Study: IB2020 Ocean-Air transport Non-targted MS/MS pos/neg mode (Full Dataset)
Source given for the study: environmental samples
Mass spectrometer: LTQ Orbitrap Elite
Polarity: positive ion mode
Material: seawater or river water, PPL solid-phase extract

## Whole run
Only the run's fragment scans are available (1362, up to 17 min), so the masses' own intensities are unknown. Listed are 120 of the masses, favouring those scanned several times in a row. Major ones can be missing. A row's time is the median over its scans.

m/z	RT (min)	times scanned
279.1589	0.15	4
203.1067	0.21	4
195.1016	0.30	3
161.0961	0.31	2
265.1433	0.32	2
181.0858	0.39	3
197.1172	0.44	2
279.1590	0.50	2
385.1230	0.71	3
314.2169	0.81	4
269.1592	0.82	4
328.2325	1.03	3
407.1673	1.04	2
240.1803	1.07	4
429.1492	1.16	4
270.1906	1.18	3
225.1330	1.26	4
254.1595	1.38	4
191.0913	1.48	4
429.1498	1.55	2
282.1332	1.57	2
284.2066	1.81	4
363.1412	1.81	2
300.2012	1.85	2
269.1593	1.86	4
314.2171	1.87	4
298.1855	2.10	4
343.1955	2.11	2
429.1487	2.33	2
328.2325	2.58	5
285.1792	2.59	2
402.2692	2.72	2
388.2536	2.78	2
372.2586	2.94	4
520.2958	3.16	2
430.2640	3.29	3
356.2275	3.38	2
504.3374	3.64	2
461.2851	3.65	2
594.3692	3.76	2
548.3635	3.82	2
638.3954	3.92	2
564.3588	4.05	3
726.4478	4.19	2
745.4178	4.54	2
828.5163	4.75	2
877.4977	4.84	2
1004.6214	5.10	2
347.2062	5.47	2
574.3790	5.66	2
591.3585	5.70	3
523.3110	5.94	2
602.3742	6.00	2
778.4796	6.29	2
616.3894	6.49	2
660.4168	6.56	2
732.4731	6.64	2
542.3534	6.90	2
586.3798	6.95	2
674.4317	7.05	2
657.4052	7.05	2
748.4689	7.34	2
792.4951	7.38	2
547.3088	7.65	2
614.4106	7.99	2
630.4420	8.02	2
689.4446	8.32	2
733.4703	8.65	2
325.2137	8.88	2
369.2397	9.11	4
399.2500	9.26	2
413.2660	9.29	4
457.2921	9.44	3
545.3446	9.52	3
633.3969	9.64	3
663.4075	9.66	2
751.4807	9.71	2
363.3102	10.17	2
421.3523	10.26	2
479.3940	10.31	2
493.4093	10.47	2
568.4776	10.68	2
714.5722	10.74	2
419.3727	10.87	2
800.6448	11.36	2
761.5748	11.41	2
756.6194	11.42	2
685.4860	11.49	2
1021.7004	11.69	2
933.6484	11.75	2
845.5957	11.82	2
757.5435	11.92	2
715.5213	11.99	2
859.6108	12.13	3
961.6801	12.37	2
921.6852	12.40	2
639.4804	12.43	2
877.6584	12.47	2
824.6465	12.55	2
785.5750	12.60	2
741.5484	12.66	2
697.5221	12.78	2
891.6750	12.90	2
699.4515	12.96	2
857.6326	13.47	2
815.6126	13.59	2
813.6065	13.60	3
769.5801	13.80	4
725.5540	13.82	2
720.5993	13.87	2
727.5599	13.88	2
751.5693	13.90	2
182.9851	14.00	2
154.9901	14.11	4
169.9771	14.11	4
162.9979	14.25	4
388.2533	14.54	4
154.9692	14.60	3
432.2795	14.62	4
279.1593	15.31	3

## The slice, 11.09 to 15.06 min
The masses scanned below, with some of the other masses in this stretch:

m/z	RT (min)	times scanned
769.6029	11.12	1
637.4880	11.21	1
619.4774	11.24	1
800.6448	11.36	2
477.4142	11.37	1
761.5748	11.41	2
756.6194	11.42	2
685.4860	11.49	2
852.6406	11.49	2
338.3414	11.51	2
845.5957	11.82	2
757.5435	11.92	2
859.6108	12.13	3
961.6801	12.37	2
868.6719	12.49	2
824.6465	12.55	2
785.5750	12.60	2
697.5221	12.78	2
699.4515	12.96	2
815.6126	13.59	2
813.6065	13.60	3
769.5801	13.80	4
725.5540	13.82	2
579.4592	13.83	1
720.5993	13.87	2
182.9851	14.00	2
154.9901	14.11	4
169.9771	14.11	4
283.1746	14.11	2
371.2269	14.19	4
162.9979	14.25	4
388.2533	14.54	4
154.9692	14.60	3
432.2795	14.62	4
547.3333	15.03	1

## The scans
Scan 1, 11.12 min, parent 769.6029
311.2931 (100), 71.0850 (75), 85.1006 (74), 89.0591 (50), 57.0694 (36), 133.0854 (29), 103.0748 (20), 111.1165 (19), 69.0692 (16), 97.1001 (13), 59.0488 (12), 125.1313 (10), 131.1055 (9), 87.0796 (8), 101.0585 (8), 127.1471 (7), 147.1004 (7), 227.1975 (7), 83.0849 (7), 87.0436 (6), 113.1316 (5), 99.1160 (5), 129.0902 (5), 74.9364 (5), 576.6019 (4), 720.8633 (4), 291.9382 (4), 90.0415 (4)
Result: Tentative composition C41H85O12+.
Assigned peaks:
- 57.0694 = C4H9+
- 59.0488 = C3H7O+
- 69.0692 = C5H9+
- 71.0850 = C5H11+
- 83.0849 = C6H11+
- 85.1006 = C6H13+
- 87.0436 = C4H7O2+
- 87.0796 = C5H11O+
- 97.1001 = C7H13+
- 99.1160 = C7H15+
- 101.0585 = C5H9O2+
- 103.0748 = C5H11O2+
- 111.1165 = C8H15+
- 113.1316 = C8H17+
- 125.1313 = C9H17+
- 127.1471 = C9H19+
- 129.0902 = C7H13O2+
- 131.1055 = C7H15O2+
- 147.1004 = C7H15O3+
- 311.2931 = C20H39O2+

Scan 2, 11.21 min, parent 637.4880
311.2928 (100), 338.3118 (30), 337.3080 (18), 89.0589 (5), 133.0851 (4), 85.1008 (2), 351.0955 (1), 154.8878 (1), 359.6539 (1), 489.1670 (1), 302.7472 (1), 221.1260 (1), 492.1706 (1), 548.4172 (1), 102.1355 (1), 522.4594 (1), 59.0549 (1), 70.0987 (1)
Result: Tentatively CCCCCCCCCCCCCCCCCC(=O)OCCOCCOCCOCCOCCOCCOCCOCCO or a related isomer (C34H68O10, [M+H]+). Class: Fatty Acyls.
Assigned peaks:
- 311.2928 = C20H39O2+
- 337.3080 = C22H41O2+

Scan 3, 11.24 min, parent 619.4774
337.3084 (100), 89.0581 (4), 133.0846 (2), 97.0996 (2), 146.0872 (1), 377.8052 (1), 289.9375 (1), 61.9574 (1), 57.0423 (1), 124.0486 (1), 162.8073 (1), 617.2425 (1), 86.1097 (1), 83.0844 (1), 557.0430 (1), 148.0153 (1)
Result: Tentative composition C34H67O9+.
Assigned peaks:
- 337.3084 = C22H41O2+

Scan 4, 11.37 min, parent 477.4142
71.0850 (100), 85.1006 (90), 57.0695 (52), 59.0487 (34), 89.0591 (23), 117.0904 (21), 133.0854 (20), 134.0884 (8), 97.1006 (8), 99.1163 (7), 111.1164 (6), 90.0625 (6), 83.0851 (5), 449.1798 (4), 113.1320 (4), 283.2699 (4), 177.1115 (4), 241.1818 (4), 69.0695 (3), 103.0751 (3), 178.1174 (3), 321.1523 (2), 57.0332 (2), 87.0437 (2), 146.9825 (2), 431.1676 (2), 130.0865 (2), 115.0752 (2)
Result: Tentative composition C27H57O6+.
Assigned peaks:
- 57.0695 = C4H9+
- 59.0487 = C3H7O+
- 71.0850 = C5H11+
- 83.0851 = C6H11+
- 85.1006 = C6H13+
- 97.1006 = C7H13+
- 99.1163 = C7H15+
- 111.1164 = C8H15+
- 113.1320 = C8H17+
- 117.0904 = C6H13O2+
Candidates for C27H56O6 [M+H]+, with the chance of each:
- CCCCCCCCCCCCCCOCC(C)OCC(C)OCC(C)OCCOCCO 6%
- CCCCCCCCCCCCOCC(C)OCC(C)OCC(C)OCC(C)OCC(C)O (in silico) 5%
- CCCCCCCCCCCCCOCC(C)OCC(C)OCC(C)OCC(C)OCCO (in silico) 4%
- something else 85%

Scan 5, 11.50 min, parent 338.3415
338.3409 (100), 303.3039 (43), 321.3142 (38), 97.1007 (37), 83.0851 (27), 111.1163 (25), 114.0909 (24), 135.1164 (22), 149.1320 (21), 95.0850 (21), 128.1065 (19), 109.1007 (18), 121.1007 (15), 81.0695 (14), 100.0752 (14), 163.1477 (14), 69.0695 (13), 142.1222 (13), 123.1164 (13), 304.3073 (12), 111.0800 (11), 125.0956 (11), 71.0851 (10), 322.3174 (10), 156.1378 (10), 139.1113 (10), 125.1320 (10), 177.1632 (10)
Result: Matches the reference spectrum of FA 22:1 amide: C22H43NO, ion [M+H]+. Compound class: fatty acid amide.
Assigned peaks:
- 81.0695 = C6H9+
- 83.0851 = C6H11+
- 95.0850 = C7H11+
- 97.1007 = C7H13+
- 100.0752 = C5H10NO+
- 109.1007 = C8H13+
- 111.0800 = C7H11O+
- 111.1163 = C8H15+
- 114.0909 = C6H12NO+
- 121.1007 = C9H13+
- 123.1164 = C9H15+
- 125.0956 = C8H13O+
- 125.1320 = C9H17+
- 128.1065 = C7H14NO+
- 135.1164 = C10H15+
- 139.1113 = C9H15O+
- 142.1222 = C8H16NO+
- 149.1320 = C11H17+
- 156.1378 = C9H18NO+
- 163.1477 = C12H19+
- 177.1632 = C13H21+
- 303.3039 = C22H39+
- 321.3142 = C22H41O+
- 338.3409 = C22H44NO+ precursor

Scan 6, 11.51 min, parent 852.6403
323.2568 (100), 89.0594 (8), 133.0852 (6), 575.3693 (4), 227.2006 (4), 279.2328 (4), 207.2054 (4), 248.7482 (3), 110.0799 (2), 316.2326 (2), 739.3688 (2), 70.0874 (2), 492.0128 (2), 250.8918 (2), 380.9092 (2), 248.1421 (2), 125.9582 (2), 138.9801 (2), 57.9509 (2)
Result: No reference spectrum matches. Formula: undetermined. By mass alone: 89.0594 C4H9O2+.

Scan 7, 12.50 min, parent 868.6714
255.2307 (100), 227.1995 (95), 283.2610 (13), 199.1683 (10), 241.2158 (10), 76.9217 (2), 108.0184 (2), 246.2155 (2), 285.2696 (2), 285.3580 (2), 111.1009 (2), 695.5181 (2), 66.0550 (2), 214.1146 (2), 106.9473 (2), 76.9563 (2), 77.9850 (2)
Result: Likely formula C46H90O13 ([M+NH4]+, ion C46H94NO13+). Class: Glycerolipids.
Assigned peaks:
- 199.1683 = C12H23O2+
- 227.1995 = C14H27O2+
- 241.2158 = C15H29O2+
- 255.2307 = C16H31O2+
- 283.2610 = C18H35O2+
Candidates for C46H90O13 [M+NH4]+, with the chance of each:
- CCCCCCCCCCCCCC(=O)OCCOCCOCCOCCOCCOCCOCCOCCOCCOCCOC(=O)CCCCCCCCCCC (in silico) 22%
- something else 78%

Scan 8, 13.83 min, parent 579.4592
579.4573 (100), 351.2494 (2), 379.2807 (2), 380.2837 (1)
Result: Tentative composition C33H64NaO6+.
Assigned peaks:
- 351.2494 = C19H36NaO4+
- 379.2807 = C21H40NaO4+
- 579.4573 = C33H64NaO6+ precursor
Candidates for C33H64O6 [M+Na]+, with the chance of each:
- CCCCCCCCCCCCCC(=O)OCC(CO)(CO)COC(=O)CCCCCCCCCCCCC 15%
- something else 85%

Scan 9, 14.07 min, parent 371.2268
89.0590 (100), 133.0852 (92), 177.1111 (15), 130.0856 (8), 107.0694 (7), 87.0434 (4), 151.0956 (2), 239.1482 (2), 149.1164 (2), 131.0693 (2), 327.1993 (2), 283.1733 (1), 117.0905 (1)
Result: Octaethylene glycol, OCCOCCOCCOCCOCCOCCOCCOCCO or a close isomer (C16H34O9, [M+H]+). Class: Organooxygen compounds.
Assigned peaks:
- 87.0434 = C4H7O2+
- 89.0590 = C4H9O2+
- 107.0694 = C4H11O3+
Candidates for C16H34O9 [M+H]+, with the chance of each:
- Octaethylene glycol, OCCOCCOCCOCCOCCOCCOCCOCCO 46%
- something else 54%

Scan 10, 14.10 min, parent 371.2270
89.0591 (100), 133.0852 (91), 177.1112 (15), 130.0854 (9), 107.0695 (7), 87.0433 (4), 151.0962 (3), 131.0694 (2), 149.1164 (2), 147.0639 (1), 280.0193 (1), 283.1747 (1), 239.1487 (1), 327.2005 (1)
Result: Octaethylene glycol, OCCOCCOCCOCCOCCOCCOCCOCCO or a close isomer (C16H34O9, [M+H]+). Class: Organooxygen compounds.
Assigned peaks:
- 89.0591 = C4H9O2+
- 107.0695 = C4H11O3+
Candidates for C16H34O9 [M+H]+, with the chance of each:
- Octaethylene glycol, OCCOCCOCCOCCOCCOCCOCCOCCO 46%
- something else 54%

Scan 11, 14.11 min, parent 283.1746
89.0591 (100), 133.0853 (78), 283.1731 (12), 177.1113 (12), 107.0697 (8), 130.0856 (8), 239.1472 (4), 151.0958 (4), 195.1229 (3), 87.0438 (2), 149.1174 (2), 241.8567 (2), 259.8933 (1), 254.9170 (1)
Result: Hexaethylene glycol, C12H26O7, [M+H]+, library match (level 2). SMILES OCCOCCOCCOCCOCCOCCO. (Organic oxygen compounds / Organooxygen compounds).
Assigned peaks:
- 87.0438 = C4H7O2+
- 89.0591 = C4H9O2+ (*CCOCCO)
- 151.0958 = C6H15O4+ (*OCCOCCOCCO)
- 239.1472 = C10H23O6+
- 283.1731 = C12H27O7+ precursor

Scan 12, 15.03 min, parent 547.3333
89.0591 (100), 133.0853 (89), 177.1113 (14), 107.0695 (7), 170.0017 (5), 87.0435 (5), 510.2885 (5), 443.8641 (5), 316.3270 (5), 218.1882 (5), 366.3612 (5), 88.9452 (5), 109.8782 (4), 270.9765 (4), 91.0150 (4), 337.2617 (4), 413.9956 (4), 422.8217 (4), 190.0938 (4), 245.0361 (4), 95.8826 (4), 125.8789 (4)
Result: [M+H]+ of C24H50O13, probably dodecaethylene glycol, OCCOCCOCCOCCOCCOCCOCCOCCOCCOCCOCCOCCO. Class: Organooxygen compounds.
Assigned peaks:
- 87.0435 = C4H7O2+
- 89.0591 = C4H9O2+ (*CCOCCO)
- 107.0695 = C4H11O3+ (*OCCOCCO)
Candidates for C24H50O13 [M+H]+, with the chance of each:
- dodecaethylene glycol, OCCOCCOCCOCCOCCOCCOCCOCCOCCOCCOCCOCCO 81%
- something else 19%

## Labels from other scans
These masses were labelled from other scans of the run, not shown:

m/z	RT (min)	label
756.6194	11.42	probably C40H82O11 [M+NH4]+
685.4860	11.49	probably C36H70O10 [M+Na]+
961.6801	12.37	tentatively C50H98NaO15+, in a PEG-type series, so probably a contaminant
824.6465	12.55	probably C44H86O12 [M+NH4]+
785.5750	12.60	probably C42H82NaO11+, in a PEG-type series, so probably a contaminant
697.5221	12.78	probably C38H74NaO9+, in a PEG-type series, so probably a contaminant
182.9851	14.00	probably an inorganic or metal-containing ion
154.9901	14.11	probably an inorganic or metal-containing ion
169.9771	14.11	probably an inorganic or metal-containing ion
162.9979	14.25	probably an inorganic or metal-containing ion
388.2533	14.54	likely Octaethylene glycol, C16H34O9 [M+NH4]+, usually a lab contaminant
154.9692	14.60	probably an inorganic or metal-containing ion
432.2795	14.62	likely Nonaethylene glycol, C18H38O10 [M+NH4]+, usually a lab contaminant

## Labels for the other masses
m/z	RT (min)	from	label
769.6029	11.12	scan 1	tentatively C41H85O12+
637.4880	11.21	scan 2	tentatively CCCCCCCCCCCCCCCCCC(=O)OCCOCCOCCOCCOCCOCCOCCOCCO or an isomer, C34H68O10 [M+H]+, usually a lab contaminant
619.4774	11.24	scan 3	tentatively C34H67O9+
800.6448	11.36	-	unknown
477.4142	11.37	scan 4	tentatively C27H57O6+
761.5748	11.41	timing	probably [M+Na]+ of the molecule that gives 756.6194 (C40H82O11)
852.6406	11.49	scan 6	unknown
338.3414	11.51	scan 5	putatively FA 22:1 amide, C22H43NO [M+H]+, usually a lab contaminant
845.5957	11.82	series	probably an ethoxylated polymer, in a series with steps of C2H4O
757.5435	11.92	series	probably an ethoxylated polymer, in a series with steps of C2H4O
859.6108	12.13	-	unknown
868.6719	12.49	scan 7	probably C46H90O13 [M+NH4]+
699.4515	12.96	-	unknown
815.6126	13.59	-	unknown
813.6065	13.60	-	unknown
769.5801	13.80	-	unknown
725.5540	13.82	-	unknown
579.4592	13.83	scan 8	tentatively C33H64NaO6+
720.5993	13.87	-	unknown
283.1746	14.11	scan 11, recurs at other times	putatively Hexaethylene glycol, C12H26O7 [M+H]+, usually a lab contaminant (perhaps background, or a peak's tail)
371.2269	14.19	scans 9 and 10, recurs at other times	Octaethylene glycol or an isomer, C16H34O9 [M+H]+, usually a lab contaminant (perhaps background, or a peak's tail)
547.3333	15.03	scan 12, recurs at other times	likely dodecaethylene glycol, C24H50O13 [M+H]+, usually a lab contaminant (perhaps background, or a peak's tail)

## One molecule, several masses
- At 11.42 min, 2 masses probably come from one molecule, C40H82O11: 756.6194 [M+NH4]+ and 761.5748 [M+Na]+.